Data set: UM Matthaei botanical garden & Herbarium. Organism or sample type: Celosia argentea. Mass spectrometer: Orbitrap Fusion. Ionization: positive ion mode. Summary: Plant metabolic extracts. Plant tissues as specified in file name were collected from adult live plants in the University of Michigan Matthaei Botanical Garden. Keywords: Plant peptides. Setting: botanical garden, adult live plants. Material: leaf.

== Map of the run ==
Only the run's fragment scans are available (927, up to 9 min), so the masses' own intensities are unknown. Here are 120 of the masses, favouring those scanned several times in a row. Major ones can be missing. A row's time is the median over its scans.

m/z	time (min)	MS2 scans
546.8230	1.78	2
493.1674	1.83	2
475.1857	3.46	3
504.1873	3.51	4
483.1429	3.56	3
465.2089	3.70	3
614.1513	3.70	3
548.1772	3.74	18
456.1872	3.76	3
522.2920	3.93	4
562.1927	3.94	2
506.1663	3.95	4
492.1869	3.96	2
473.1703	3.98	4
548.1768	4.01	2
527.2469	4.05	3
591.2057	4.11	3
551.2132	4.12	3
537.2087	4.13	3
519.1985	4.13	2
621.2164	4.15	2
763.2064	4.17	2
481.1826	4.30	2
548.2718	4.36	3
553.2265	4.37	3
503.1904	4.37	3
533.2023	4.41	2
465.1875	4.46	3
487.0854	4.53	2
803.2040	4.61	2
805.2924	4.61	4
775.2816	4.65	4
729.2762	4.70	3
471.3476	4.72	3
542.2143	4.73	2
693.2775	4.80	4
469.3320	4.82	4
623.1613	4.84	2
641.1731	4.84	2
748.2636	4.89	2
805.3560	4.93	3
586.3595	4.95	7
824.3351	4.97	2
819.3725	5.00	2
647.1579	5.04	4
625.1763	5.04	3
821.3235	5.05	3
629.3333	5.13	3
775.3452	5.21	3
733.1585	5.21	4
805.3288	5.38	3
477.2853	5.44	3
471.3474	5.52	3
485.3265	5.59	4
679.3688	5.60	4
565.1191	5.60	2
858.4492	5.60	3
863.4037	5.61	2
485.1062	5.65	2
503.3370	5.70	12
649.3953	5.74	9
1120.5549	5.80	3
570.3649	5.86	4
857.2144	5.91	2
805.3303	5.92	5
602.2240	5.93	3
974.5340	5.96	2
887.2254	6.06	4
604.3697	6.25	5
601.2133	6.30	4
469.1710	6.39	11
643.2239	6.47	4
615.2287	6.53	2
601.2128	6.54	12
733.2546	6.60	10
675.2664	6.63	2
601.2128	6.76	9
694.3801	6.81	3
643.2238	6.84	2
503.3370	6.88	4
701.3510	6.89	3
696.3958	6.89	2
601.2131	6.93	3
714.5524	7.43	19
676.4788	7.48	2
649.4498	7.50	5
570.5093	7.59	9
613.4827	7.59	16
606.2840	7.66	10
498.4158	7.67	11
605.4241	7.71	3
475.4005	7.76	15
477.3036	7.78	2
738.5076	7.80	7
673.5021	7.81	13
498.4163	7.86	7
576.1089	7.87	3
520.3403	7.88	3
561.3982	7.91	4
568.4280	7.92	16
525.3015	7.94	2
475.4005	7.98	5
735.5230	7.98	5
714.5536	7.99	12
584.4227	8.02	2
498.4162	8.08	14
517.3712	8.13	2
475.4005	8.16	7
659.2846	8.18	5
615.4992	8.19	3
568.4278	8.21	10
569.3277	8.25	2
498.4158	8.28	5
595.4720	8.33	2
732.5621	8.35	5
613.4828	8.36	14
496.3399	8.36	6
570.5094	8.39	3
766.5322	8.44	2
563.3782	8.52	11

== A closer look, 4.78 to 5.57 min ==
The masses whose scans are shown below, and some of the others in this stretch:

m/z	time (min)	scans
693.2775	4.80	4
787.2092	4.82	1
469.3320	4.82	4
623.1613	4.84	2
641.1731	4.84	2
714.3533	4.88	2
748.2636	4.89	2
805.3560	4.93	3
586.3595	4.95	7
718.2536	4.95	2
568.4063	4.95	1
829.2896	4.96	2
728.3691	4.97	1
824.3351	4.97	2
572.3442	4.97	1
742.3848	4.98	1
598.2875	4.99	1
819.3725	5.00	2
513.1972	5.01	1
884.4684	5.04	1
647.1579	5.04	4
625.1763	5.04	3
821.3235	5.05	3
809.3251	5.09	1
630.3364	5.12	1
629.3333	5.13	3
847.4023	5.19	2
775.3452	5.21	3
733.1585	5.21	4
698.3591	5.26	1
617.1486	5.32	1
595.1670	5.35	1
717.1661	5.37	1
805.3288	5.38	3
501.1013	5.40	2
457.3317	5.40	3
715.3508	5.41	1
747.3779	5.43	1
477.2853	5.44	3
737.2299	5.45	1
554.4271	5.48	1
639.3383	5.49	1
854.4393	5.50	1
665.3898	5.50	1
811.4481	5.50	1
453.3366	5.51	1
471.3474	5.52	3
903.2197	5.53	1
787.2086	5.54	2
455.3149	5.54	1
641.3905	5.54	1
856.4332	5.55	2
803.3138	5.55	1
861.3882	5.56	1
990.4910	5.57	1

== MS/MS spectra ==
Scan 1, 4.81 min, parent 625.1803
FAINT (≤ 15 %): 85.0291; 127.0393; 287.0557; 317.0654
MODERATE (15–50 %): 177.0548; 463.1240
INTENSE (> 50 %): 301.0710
The ion is C28H33O16+. Likely class: Flavonoids.
Peak assignments:
  85.0291 = C4H5O2+
  177.0548 = C10H9O3+
  287.0557 = C15H11O6+
  301.0710 = C16H13O6+
  317.0654 = C16H13O7+
  463.1240 = C22H23O11+

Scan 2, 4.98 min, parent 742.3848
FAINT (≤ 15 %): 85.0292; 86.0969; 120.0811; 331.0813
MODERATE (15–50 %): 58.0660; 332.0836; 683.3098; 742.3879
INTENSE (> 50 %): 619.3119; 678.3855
Ion formula probably C33H60NO17+. This scan alone may not settle the call.

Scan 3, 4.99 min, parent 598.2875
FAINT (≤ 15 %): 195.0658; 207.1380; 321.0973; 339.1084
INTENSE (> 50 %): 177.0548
Ion formula probably C29H44NO12+.
Peak assignments:
  177.0548 = C10H9O3+
  207.1380 = C13H19O2+
  321.0973 = C16H17O7+
  339.1084 = C16H19O8+

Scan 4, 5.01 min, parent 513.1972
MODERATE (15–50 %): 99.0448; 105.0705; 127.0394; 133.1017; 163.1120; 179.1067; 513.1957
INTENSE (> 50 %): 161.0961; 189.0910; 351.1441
Ion formula probably C24H33O12+.
Peak assignments:
  99.0448 = C5H7O2+
  105.0705 = C8H9+
  127.0394 = C6H7O3+
  133.1017 = C10H13+
  161.0961 = C11H13O+
  163.1120 = C11H15O+
  179.1067 = C11H15O2+
  189.0910 = C12H13O2+
  351.1441 = C18H23O7+
  513.1957 = precursor

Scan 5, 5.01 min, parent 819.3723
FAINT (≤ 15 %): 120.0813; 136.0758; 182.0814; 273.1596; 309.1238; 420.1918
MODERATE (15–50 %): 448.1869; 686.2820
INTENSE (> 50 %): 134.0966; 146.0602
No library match. No formula scored well. Small ions: 136.0758 C8H10NO+, 134.0966 C9H12N+.

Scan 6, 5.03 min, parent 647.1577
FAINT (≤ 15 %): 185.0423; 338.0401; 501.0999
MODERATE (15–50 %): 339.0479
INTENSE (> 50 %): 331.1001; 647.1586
Likely isorhamnetin-3-O-rutinoside, COc1cc(-c2oc3cc(O)cc(O)c3c(=O)c2OC2OC(COC3OC(C)C(O)C(O)C3O)C(O)C(O)C2O)ccc1O or a close isomer (C28H32O16, [M+Na]+). Likely class: Flavonoids.
Peak assignments:
  185.0423 = C6H10NaO5+
  331.1001 = C12H20NaO9+
  339.0479 = C16H12NaO7+
  501.0999 = C22H22NaO12+
  647.1586 = precursor

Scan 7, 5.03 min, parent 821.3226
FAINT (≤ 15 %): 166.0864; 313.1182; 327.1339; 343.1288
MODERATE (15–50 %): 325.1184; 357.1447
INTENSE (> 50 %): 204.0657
The ion is C41H49N4O14+. Likely class: Tetrapyrroles and derivatives.
Peak assignments:
  166.0864 = C9H12NO2+
  204.0657 = C11H10NO3+
  325.1184 = C18H17N2O4+
  327.1339 = C18H19N2O4+
  343.1288 = C18H19N2O5+
  357.1447 = C19H21N2O5+

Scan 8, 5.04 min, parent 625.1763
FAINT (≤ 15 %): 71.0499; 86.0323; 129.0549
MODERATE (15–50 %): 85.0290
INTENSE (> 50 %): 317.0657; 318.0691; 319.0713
Comes out with scan 6, and the two masses fit one molecule, C28H32O16, as [M+Na]+ there and [M+H]+ here. So this ion is probably C28H33O16+.
Peak assignments:
  71.0499 = C4H7O+
  85.0290 = C4H5O2+
  129.0549 = C6H9O3+
  317.0657 = C16H13O7+

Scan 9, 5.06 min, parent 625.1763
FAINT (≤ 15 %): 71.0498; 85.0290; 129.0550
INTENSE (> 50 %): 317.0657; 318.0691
Elutes with scan 6, and the two masses fit one molecule, C28H32O16, as [M+Na]+ there and [M+H]+ here. C28H32O16, seen as [M+H]+. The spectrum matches isorhamnetin-3-O-rutinoside, COc1cc(-c2oc3cc(O)cc(O)c3c(=O)c2OC2OC(COC3OC(C)C(O)C(O)C3O)C(O)C(O)C2O)ccc1O (MSI level 2). Isomers are not excluded. (Flavonoids).
Peak assignments:
  71.0498 = C4H7O+
  85.0290 = C4H5O2+
  129.0550 = C6H9O3+
  317.0657 = C16H13O7+

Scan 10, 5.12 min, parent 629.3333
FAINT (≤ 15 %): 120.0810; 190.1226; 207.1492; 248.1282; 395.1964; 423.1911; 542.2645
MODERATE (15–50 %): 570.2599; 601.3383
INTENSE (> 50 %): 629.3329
Ion formula probably C36H45N4O6+.
Peak assignments:
  120.0810 = C8H10N+
  207.1492 = C12H19N2O+
  248.1282 = C14H18NO3+
  395.1964 = C23H27N2O4+
  542.2645 = C32H36N3O5+ (loss of C4H9NO)
  570.2599 = C33H36N3O6+ (loss of C3H9N)
  601.3383 = C35H45N4O5+ (loss of CO)
  629.3329 = precursor

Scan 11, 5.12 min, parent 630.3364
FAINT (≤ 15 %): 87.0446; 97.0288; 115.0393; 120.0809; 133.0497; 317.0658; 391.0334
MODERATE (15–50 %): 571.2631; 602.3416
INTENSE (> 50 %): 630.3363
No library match. No formula scored well. Neutral losses: CO to 602.3416, C3H9N to 571.2631. Small ions: 120.0809 C8H10N+, 115.0393 C5H7O3+, 97.0288 C5H5O2+, 87.0446 C4H7O2+.

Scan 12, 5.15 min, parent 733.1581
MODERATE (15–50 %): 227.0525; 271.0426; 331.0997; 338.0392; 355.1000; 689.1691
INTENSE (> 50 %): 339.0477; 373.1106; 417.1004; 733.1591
Ion C31H34NaO19+, likely [M+Na]+ of C31H34O19; structure open. Likely class: Flavonoids.
Candidates for C31H34O19 [M+Na]+, with the chance of each:
  COc1cc(-c2oc3cc(O)cc(O)c3c(=O)c2OC2OC(COC(=O)CC(=O)O)C(O)C(O)C2OC2OC(C)C(O)C(O)C2O)ccc1O (in silico) 12%
  none of these 88%
Peak assignments:
  227.0525 = C8H12NaO6+
  271.0426 = C9H12NaO8+
  331.0997 = C12H20NaO9+
  338.0392 = C16H11NaO7+•
  339.0477 = C16H12NaO7+
  355.1000 = C14H20NaO9+
  373.1106 = C14H22NaO10+
  417.1004 = C15H22NaO12+
  689.1691 = C30H34NaO17+ (loss of CO2)
  733.1591 = precursor

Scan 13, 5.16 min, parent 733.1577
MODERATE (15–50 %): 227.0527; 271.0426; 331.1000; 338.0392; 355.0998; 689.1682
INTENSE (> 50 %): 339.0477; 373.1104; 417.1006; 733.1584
Ion C31H34NaO19+, likely [M+Na]+ of C31H34O19; structure open. Likely class: Flavonoids.
Candidates for C31H34O19 [M+Na]+, with the chance of each:
  COc1cc(-c2oc3cc(O)cc(O)c3c(=O)c2OC2OC(COC(=O)CC(=O)O)C(O)C(O)C2OC2OC(C)C(O)C(O)C2O)ccc1O (in silico) 12%
  none of these 88%
Peak assignments:
  227.0527 = C8H12NaO6+
  271.0426 = C9H12NaO8+
  331.1000 = C12H20NaO9+
  338.0392 = C16H11NaO7+•
  339.0477 = C16H12NaO7+
  355.0998 = C14H20NaO9+
  373.1104 = C14H22NaO10+
  417.1006 = C15H22NaO12+
  689.1682 = C30H34NaO17+ (loss of CO2)
  733.1584 = precursor

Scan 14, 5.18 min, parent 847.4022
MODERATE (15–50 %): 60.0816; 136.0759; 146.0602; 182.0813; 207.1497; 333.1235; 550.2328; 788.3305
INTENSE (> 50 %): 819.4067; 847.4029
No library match. No formula scored well. Neutral losses: CO to 819.4067, C3H9N to 788.3305. Small ions: 136.0759 C8H10NO+, 60.0816 C3H10N+. Possible markers: 136.0759 (tyrosine immonium).

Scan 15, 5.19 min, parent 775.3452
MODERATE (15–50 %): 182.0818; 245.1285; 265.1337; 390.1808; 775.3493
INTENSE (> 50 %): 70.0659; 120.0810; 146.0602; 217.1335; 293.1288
Ion C43H47N6O8+, likely [M+H]+ of C43H46N6O8; structure open.
Peak assignments:
  70.0659 = C4H8N+
  120.0810 = C8H10N+
  146.0602 = C9H8NO+
  182.0818 = C9H12NO3+
  217.1335 = C13H17N2O+
  245.1285 = C14H17N2O2+
  265.1337 = C17H17N2O+
  293.1288 = C18H17N2O2+
  390.1808 = C23H24N3O3+
  775.3493 = precursor

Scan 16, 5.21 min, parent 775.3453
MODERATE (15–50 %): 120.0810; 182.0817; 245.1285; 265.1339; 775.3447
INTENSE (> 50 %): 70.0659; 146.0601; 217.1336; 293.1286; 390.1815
Ion C43H47N6O8+, likely [M+H]+ of C43H46N6O8; structure open.
Peak assignments:
  70.0659 = C4H8N+
  120.0810 = C8H10N+
  146.0601 = C9H8NO+
  182.0817 = C9H12NO3+
  217.1336 = C13H17N2O+
  245.1285 = C14H17N2O2+
  265.1339 = C17H17N2O+
  293.1286 = C18H17N2O2+
  390.1815 = C23H24N3O3+
  775.3447 = precursor

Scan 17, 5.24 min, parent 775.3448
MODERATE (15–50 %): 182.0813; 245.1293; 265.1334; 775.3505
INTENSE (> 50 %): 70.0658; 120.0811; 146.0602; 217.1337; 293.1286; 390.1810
Ion C43H47N6O8+, likely [M+H]+ of C43H46N6O8; structure open.
Peak assignments:
  70.0658 = C4H8N+
  120.0811 = C8H10N+
  146.0602 = C9H8NO+
  182.0813 = C9H12NO3+
  217.1337 = C13H17N2O+
  245.1293 = C14H17N2O2+
  265.1334 = C17H17N2O+
  293.1286 = C18H17N2O2+
  390.1810 = C23H24N3O3+
  775.3505 = precursor

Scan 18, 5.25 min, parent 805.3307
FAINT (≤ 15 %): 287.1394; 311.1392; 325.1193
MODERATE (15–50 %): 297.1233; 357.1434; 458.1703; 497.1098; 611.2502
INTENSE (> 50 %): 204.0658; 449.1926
Ion C41H49N4O13+, likely [M+H]+ of C41H48N4O13; structure open. Likely class: Tetrapyrroles and derivatives.
Candidates for C41H48N4O13 [M+H]+, with the chance of each:
  Ep-PxB-5, C=CC1=C(C)C(=Cc2[nH]c(C3c4[nH]c(Cc5[nH]c(C=O)c(C)c5CCOC5OC(CO)C(O)C(O)C5O)c(C)c4C(=O)C3C(=O)OC)c(CCC(=O)O)c2C)NC1=O 26%
  none of these 74%
Peak assignments:
  204.0658 = C11H10NO3+
  287.1394 = C16H19N2O3+
  297.1233 = C17H17N2O3+
  311.1392 = C18H19N2O3+
  325.1193 = C18H17N2O4+
  357.1434 = C16H23NO8+•
  449.1926 = C22H29N2O8+
  458.1703 = C26H24N3O5+

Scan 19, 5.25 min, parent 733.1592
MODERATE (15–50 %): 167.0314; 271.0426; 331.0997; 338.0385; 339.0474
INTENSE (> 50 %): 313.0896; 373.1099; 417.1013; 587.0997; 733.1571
Ion C31H34NaO19+, likely [M+Na]+ of C31H34O19; structure open. Likely class: Flavonoids.
Candidates for C31H34O19 [M+Na]+, with the chance of each:
  COc1cc(-c2oc3cc(O)cc(O)c3c(=O)c2OC2OC(COC(=O)CC(=O)O)C(O)C(O)C2OC2OC(C)C(O)C(O)C2O)ccc1O (in silico) 12%
  none of these 88%
Peak assignments:
  167.0314 = C6H8NaO4+
  271.0426 = C9H12NaO8+
  313.0896 = C12H18NaO8+
  331.0997 = C12H20NaO9+
  339.0474 = C16H12NaO7+
  373.1099 = C14H22NaO10+
  417.1013 = C15H22NaO12+
  587.0997 = C25H24NaO15+
  733.1571 = precursor

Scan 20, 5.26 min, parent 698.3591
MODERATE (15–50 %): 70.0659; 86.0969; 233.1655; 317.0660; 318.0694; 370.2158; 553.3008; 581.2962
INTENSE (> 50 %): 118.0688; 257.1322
Ion formula probably C31H56NO16+. This scan alone may not settle the call.
Peak assignments:
  257.1322 = C20H17+
  317.0660 = C16H13O7+
  370.2158 = C26H28NO+
  553.3008 = C29H45O10+
  581.2962 = C30H45O11+

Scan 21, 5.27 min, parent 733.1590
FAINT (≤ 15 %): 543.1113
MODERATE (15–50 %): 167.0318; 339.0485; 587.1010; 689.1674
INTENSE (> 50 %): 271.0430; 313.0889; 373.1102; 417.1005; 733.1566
Ion C31H34NaO19+, likely [M+Na]+ of C31H34O19; structure open. Likely class: Flavonoids.
Candidates for C31H34O19 [M+Na]+, with the chance of each:
  COc1cc(-c2oc3cc(O)cc(O)c3c(=O)c2OC2OC(COC(=O)CC(=O)O)C(O)C(O)C2OC2OC(C)C(O)C(O)C2O)ccc1O (in silico) 12%
  none of these 88%
Peak assignments:
  167.0318 = C6H8NaO4+
  271.0430 = C9H12NaO8+
  313.0889 = C12H18NaO8+
  339.0485 = C16H12NaO7+
  373.1102 = C14H22NaO10+
  417.1005 = C15H22NaO12+
  543.1113 = C24H24NaO13+
  587.1010 = C25H24NaO15+
  689.1674 = C30H34NaO17+ (loss of CO2)
  733.1566 = precursor

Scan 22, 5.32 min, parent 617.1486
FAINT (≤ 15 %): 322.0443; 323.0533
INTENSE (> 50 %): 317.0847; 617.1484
Ion C27H30NaO15+, likely [M+Na]+ of C27H30O15; structure open. Likely class: Flavonoids.
Candidates for C27H30O15 [M+Na]+, with the chance of each:
  COc1cc(O)c2c(=O)c(OC3OCC(OC4OC(CO)C(O)C(O)C4O)C(O)C3O)c(-c3ccc(O)cc3)oc2c1 26%
  Nervilifordin a, COc1cc(O)c2c(=O)c(OC3OC(CO)C(OC4OCC(O)C(O)C4O)C(O)C3O)c(-c3ccc(O)cc3)oc2c1 5%
  COc1ccc(-c2oc3cc(O)cc(O)c3c(=O)c2OC2OC(CO)C(O)C(O)C2OC2OCC(O)C(O)C2O)cc1 5%
  COc1cc(O)c2c(=O)c(OC3OC(CO)C(O)C(O)C3OC3OCC(O)(CO)C3O)c(-c3ccc(O)cc3)oc2c1 4%
  none of these 60%
Peak assignments:
  317.0847 = C11H18NaO9+
  323.0533 = C16H12NaO6+
  617.1484 = precursor

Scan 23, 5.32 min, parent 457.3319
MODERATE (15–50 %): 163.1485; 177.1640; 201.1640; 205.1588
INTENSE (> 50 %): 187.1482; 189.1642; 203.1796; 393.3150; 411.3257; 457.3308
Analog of Maslinic acid (CC1(C)CCC2(C(=O)O)CCC3(C)C(=CCC4C5(C)CC(O)C(O)C(C)(C)C5CCC43C)C2C1); mass difference -16.0313, -CH4. Formula C29H44O4, [M+H]+. The scaffold is a hypothesis.
Peak assignments:
  163.1485 = C12H19+
  177.1640 = C13H21+
  187.1482 = C14H19+
  189.1642 = C14H21+
  201.1640 = C15H21+
  203.1796 = C15H23+
  205.1588 = C14H21O+
  393.3150 = C28H41O+ (loss of CH2O2 + H2O)
  411.3257 = C28H43O2+ (loss of CH2O2)
  457.3308 = precursor

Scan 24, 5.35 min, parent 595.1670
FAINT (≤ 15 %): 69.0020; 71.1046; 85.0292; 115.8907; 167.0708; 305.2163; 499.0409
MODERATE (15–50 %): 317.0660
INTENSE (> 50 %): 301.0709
Elutes with scan 22, and the two masses fit one molecule, C27H30O15, as [M+Na]+ there and [M+H]+ here. That would make the ion C27H31O15+.
Peak assignments:
  85.0292 = C4H5O2+
  167.0708 = C9H11O3+
  301.0709 = C16H13O6+
  317.0660 = C16H13O7+

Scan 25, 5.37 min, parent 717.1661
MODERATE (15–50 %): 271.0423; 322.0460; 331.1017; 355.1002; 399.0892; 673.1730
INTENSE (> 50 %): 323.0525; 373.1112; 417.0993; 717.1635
Ion C31H34NaO18+, likely [M+Na]+ of C31H34O18; structure open. Likely class: Flavonoids.
Candidates for C31H34O18 [M+Na]+, with the chance of each:
  COc1cc(O)c2c(=O)c(OC3OC(COC(=O)CC(=O)O)C(O)C(O)C3OC3OC(C)C(O)C(O)C3O)c(-c3ccc(O)cc3)oc2c1 (in silico) 5%
  COc1ccc(-c2oc3cc(O)cc(O)c3c(=O)c2OC2OC(COC(=O)CC(=O)O)C(O)C(O)C2OC2OC(C)C(O)C(O)C2O)cc1 (in silico) 5%
  none of these 90%
Peak assignments:
  271.0423 = C9H12NaO8+
  322.0460 = C16H11NaO6+•
  323.0525 = C16H12NaO6+
  355.1002 = C14H20NaO9+
  373.1112 = C14H22NaO10+
  399.0892 = C15H20NaO11+
  673.1730 = C30H34NaO16+ (loss of CO2)
  717.1635 = precursor

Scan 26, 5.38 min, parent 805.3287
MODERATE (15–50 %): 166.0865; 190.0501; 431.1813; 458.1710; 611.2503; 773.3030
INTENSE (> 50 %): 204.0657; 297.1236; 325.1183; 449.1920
Ion C41H49N4O13+, likely [M+H]+ of C41H48N4O13; structure open. Likely class: Tetrapyrroles and derivatives.
Candidates for C41H48N4O13 [M+H]+, with the chance of each:
  Ep-PxB-5, C=CC1=C(C)C(=Cc2[nH]c(C3c4[nH]c(Cc5[nH]c(C=O)c(C)c5CCOC5OC(CO)C(O)C(O)C5O)c(C)c4C(=O)C3C(=O)OC)c(CCC(=O)O)c2C)NC1=O 26%
  none of these 74%
Peak assignments:
  166.0865 = C9H12NO2+
  190.0501 = C10H8NO3+
  204.0657 = C11H10NO3+
  297.1236 = C17H17N2O3+
  325.1183 = C18H17N2O4+
  449.1920 = C22H29N2O8+
  458.1710 = C26H24N3O5+
  773.3030 = C40H45N4O12+ (loss of CH4O)

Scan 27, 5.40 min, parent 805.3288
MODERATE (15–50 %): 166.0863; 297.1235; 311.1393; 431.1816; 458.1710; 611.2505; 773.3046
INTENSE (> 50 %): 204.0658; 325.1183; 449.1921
Ion C41H49N4O13+, likely [M+H]+ of C41H48N4O13; structure open. Likely class: Tetrapyrroles and derivatives.
Candidates for C41H48N4O13 [M+H]+, with the chance of each:
  Ep-PxB-5, C=CC1=C(C)C(=Cc2[nH]c(C3c4[nH]c(Cc5[nH]c(C=O)c(C)c5CCOC5OC(CO)C(O)C(O)C5O)c(C)c4C(=O)C3C(=O)OC)c(CCC(=O)O)c2C)NC1=O 26%
  none of these 74%
Peak assignments:
  166.0863 = C9H12NO2+
  204.0658 = C11H10NO3+
  297.1235 = C17H17N2O3+
  311.1393 = C18H19N2O3+
  325.1183 = C18H17N2O4+
  449.1921 = C22H29N2O8+
  458.1710 = C26H24N3O5+
  773.3046 = C40H45N4O12+ (loss of CH4O)

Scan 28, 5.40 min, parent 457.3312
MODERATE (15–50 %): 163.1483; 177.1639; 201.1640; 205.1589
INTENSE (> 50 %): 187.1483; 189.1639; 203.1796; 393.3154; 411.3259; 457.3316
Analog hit: Maslinic acid | CC1(C)CCC2(C(=O)O)CCC3(C)C(=CCC4C5(C)CC(O)C(O)C(C)(C)C5CCC43C)C2C1 | [M+H]+ | delta -16.0313 | -CH4. That gives C29H44O4 ([M+H]+). The formula is firmer than the structure.
Peak assignments:
  163.1483 = C12H19+
  177.1639 = C13H21+
  187.1483 = C14H19+
  189.1639 = C14H21+
  201.1640 = C15H21+
  203.1796 = C15H23+
  205.1589 = C14H21O+
  393.3154 = C28H41O+ (loss of CH2O2 + H2O)
  411.3259 = C28H43O2+ (loss of CH2O2)
  457.3316 = precursor

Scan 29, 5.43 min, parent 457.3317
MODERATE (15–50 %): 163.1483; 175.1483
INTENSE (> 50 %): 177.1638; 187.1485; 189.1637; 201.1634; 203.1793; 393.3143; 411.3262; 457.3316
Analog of Maslinic acid (CC1(C)CCC2(C(=O)O)CCC3(C)C(=CCC4C5(C)CC(O)C(O)C(C)(C)C5CCC43C)C2C1); mass difference -16.0313, -CH4. Ion C29H45O4+, neutral C29H44O4. The formula is firmer than the structure.
Peak assignments:
  163.1483 = C12H19+
  175.1483 = C13H19+
  177.1638 = C13H21+
  187.1485 = C14H19+
  189.1637 = C14H21+
  201.1634 = C15H21+
  203.1793 = C15H23+
  393.3143 = C28H41O+ (loss of CH2O2 + H2O)
  411.3262 = C28H43O2+ (loss of CH2O2)
  457.3316 = precursor

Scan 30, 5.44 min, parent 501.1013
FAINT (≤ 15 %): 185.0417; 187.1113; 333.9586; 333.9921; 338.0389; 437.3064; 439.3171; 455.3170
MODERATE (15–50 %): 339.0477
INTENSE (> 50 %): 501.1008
The ion is C22H22NaO12+.
Peak assignments:
  185.0417 = C6H10NaO5+
  187.1113 = C13H15O+
  338.0389 = C16H11NaO7+•
  339.0477 = C16H12NaO7+
  501.1008 = precursor

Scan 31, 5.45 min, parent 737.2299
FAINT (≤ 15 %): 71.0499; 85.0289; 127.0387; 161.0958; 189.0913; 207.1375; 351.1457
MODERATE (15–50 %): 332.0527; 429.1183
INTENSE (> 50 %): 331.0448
Ion formula probably C34H41O18+.
Peak assignments:
  71.0499 = C4H7O+
  85.0289 = C4H5O2+
  161.0958 = C11H13O+
  189.0913 = C12H13O2+
  331.0448 = C16H11O8+
  332.0527 = C16H12O8+•
  429.1183 = C22H21O9+

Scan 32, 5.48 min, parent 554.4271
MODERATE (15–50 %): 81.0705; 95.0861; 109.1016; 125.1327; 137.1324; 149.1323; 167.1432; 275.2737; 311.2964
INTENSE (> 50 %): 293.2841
Ion C28H60NO9+, likely [M+NH4]+ of C28H56O9; structure open.
Peak assignments:
  81.0705 = C6H9+
  95.0861 = C7H11+
  109.1016 = C8H13+
  125.1327 = C9H17+
  137.1324 = C10H17+
  149.1323 = C11H17+
  167.1432 = C11H19O+
  275.2737 = C20H35+
  293.2841 = C20H37O+

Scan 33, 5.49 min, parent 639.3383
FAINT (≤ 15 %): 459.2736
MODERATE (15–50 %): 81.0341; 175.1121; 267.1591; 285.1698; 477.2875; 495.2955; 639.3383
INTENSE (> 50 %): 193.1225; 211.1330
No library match. Formula candidates: C33H51O12+ 0.87. Top candidate: [M+H]+ of C33H50O12. Under C33H51O12+: fragments: 495.2955 C27H43O8+, 477.2875 C27H41O7+, 459.2736 C27H39O6+, 285.1698 C15H25O5+, 267.1591 C15H23O4+, 211.1330 C12H19O3+, 193.1225 C12H17O2+, 175.1121 C12H15O+, 81.0341 C5H5O+. Neutral losses: C6H10O5 to 477.2875, C6H12O6 to 459.2736.

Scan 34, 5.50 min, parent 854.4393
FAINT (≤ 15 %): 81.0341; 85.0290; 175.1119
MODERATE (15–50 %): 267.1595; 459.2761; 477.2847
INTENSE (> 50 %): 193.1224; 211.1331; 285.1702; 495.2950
Ion formula probably C39H68NO19+.
Peak assignments:
  81.0341 = C5H5O+
  85.0290 = C4H5O2+
  175.1119 = C12H15O+
  193.1224 = C12H17O2+
  211.1331 = C12H19O3+
  267.1595 = C15H23O4+
  285.1702 = C15H25O5+
  459.2761 = C27H39O6+
  477.2847 = C27H41O7+
  495.2950 = C27H43O8+

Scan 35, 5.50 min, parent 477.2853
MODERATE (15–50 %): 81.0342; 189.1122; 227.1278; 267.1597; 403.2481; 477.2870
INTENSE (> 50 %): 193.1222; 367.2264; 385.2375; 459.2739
The ion is C27H41O7+.
Peak assignments:
  81.0342 = C5H5O+
  189.1122 = C9H17O4+
  193.1222 = C12H17O2+
  227.1278 = C12H19O4+
  267.1597 = C15H23O4+
  367.2264 = C24H31O3+
  385.2375 = C24H33O4+ (loss of C3H8O3)
  403.2481 = C24H35O5+ (loss of C3H6O2)
  459.2739 = C27H39O6+ (loss of H2O)
  477.2870 = precursor

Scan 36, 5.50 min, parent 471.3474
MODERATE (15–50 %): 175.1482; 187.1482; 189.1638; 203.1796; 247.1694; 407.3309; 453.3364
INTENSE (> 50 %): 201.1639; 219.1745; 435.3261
The ion is C30H47O4+. Likely class: Prenol lipids.
Peak assignments:
  175.1482 = C13H19+
  187.1482 = C14H19+
  189.1638 = C14H21+
  201.1639 = C15H21+
  203.1796 = C15H23+
  219.1745 = C15H23O+
  247.1694 = C16H23O2+
  407.3309 = C29H43O+ (loss of CH2O2 + H2O)
  435.3261 = C30H43O2+ (loss of 2 H2O)
  453.3364 = C30H45O3+ (loss of H2O)

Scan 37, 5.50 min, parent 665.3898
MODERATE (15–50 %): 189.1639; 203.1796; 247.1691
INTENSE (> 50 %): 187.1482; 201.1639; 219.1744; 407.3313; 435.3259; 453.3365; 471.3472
Tentatively CC1(C)CCC2(C(=O)O)CCC3(C)C(=CCC4C5(C)CC(O)C(OC6OC(C(=O)O)C(O)C(O)C6O)C(C)(CO)C5CCC43C)C2C1 or a related isomer (C36H56O11, [M+H]+).
Peak assignments:
  187.1482 = C14H19+
  189.1639 = C14H21+
  201.1639 = C15H21+
  203.1796 = C15H23+
  219.1744 = C15H23O+
  247.1691 = C16H23O2+
  407.3313 = C29H43O+
  435.3259 = C30H43O2+
  453.3365 = C30H45O3+
  471.3472 = C30H47O4+

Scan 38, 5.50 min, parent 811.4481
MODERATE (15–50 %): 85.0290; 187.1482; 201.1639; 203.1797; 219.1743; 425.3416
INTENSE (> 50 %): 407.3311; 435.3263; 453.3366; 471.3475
Ion C42H67O15+, likely [M+H]+ of C42H66O15; structure open. Likely class: Prenol lipids.
Peak assignments:
  85.0290 = C4H5O2+
  187.1482 = C14H19+
  201.1639 = C15H21+
  203.1797 = C15H23+
  219.1743 = C15H23O+
  407.3311 = C29H43O+
  425.3416 = C29H45O2+
  435.3263 = C30H43O2+
  453.3366 = C30H45O3+
  471.3475 = C30H47O4+

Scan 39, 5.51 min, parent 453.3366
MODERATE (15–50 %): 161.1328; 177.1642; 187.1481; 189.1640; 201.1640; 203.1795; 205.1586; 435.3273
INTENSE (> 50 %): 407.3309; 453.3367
The ion is C30H45O3+. Likely class: Prenol lipids.
Peak assignments:
  161.1328 = C12H17+
  177.1642 = C13H21+
  187.1481 = C14H19+
  189.1640 = C14H21+
  201.1640 = C15H21+
  203.1795 = C15H23+
  205.1586 = C14H21O+
  407.3309 = C29H43O+ (loss of CH2O2)
  435.3273 = C30H43O2+ (loss of H2O)
  453.3367 = precursor

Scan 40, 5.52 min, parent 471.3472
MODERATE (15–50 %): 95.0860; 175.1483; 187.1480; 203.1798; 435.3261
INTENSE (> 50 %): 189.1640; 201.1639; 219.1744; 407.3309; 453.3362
The ion is C30H47O4+. Likely class: Prenol lipids.
Peak assignments:
  95.0860 = C7H11+
  175.1483 = C13H19+
  187.1480 = C14H19+
  189.1640 = C14H21+
  201.1639 = C15H21+
  203.1798 = C15H23+
  219.1744 = C15H23O+
  407.3309 = C29H43O+ (loss of CH2O2 + H2O)
  435.3261 = C30H43O2+ (loss of 2 H2O)
  453.3362 = C30H45O3+ (loss of H2O)

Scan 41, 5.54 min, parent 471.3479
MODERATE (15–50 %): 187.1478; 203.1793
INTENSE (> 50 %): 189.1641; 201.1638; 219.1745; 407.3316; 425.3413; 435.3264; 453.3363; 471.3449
The ion is C30H47O4+. Likely class: Prenol lipids.
Peak assignments:
  187.1478 = C14H19+
  189.1641 = C14H21+
  201.1638 = C15H21+
  203.1793 = C15H23+
  219.1745 = C15H23O+
  407.3316 = C29H43O+ (loss of CH2O2 + H2O)
  425.3413 = C29H45O2+ (loss of CH2O2)
  435.3264 = C30H43O2+ (loss of 2 H2O)
  453.3363 = C30H45O3+ (loss of H2O)
  471.3449 = precursor

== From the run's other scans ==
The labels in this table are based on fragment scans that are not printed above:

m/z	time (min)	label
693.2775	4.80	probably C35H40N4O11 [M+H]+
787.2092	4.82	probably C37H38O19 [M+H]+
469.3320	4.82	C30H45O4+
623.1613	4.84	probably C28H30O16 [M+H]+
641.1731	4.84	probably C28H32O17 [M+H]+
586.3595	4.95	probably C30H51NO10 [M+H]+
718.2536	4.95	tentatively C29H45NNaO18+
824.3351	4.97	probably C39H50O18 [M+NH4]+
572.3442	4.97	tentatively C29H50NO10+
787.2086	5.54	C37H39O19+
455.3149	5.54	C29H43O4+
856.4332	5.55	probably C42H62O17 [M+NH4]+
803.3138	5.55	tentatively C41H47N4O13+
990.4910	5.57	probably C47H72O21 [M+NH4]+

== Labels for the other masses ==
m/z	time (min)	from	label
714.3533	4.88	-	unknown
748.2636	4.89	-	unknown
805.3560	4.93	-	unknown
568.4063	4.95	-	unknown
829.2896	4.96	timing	probably [M+Na]+ of the molecule that gives 824.3351 (C39H50O18)
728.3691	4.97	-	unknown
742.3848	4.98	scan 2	tentatively C33H60NO17+
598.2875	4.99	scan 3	tentatively C29H44NO12+
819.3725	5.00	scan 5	unknown
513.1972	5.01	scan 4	tentatively C24H33O12+
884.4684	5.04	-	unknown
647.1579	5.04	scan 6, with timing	probably [M+Na]+ of the molecule that gives 625.1763 (putatively isorhamnetin-3-O-rutinoside or an isomer)
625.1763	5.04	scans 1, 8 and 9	putatively isorhamnetin-3-O-rutinoside or an isomer, C28H32O16 [M+H]+
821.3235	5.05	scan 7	C41H49N4O14+
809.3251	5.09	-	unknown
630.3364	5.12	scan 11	unknown
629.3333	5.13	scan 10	tentatively C36H45N4O6+
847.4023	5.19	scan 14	unknown
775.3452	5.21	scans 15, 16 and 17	probably C43H46N6O8 [M+H]+
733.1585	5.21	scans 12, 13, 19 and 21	probably C31H34O19 [M+Na]+
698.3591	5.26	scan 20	tentatively C31H56NO16+
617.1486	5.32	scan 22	probably C27H30O15 [M+Na]+
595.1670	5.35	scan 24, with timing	probably [M+H]+ of the molecule that gives 617.1486 (C27H30O15)
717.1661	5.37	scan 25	probably C31H34O18 [M+Na]+
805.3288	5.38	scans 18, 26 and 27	probably C41H48N4O13 [M+H]+
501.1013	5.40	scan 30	C22H22NaO12+
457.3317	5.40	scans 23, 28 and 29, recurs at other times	probably C29H44O4 [M+H]+ (perhaps background, or a peak's tail)
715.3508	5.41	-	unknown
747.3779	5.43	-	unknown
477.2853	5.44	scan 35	C27H41O7+
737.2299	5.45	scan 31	tentatively C34H41O18+
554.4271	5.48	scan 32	probably C28H56O9 [M+NH4]+
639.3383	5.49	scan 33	unknown
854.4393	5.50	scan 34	tentatively C39H68NO19+
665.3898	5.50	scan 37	tentatively CC1(C)CCC2(C(=O)O)CCC3(C)C(=CCC4C5(C)CC(O)C(OC6OC(C(=O)O)C(O)C(O)C6O)C(C)(CO)C5CCC43C)C2C1 or an isomer, C36H56O11 [M+H]+
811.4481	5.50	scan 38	probably C42H66O15 [M+H]+
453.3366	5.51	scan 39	C30H45O3+
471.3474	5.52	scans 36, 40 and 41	C30H47O4+
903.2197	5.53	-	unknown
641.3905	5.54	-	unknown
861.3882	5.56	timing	probably [M+Na]+ of the molecule that gives 856.4332 (C42H62O17)

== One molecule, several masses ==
- At 4.97 min, 2 masses probably come from one molecule, C39H50O18: 824.3351 [M+NH4]+ and 829.2896 [M+Na]+.
- At 5.04 min, 2 masses probably come from one molecule, putatively isorhamnetin-3-O-rutinoside or an isomer (C28H32O16): 625.1763 [M+H]+ and 647.1579 [M+Na]+.
- At 5.32 min, 2 masses probably come from one molecule, C27H30O15: 617.1486 [M+Na]+ and 595.1670 [M+H]+.
- At 5.55 min, 2 masses probably come from one molecule, C42H62O17: 856.4332 [M+NH4]+ and 861.3882 [M+Na]+.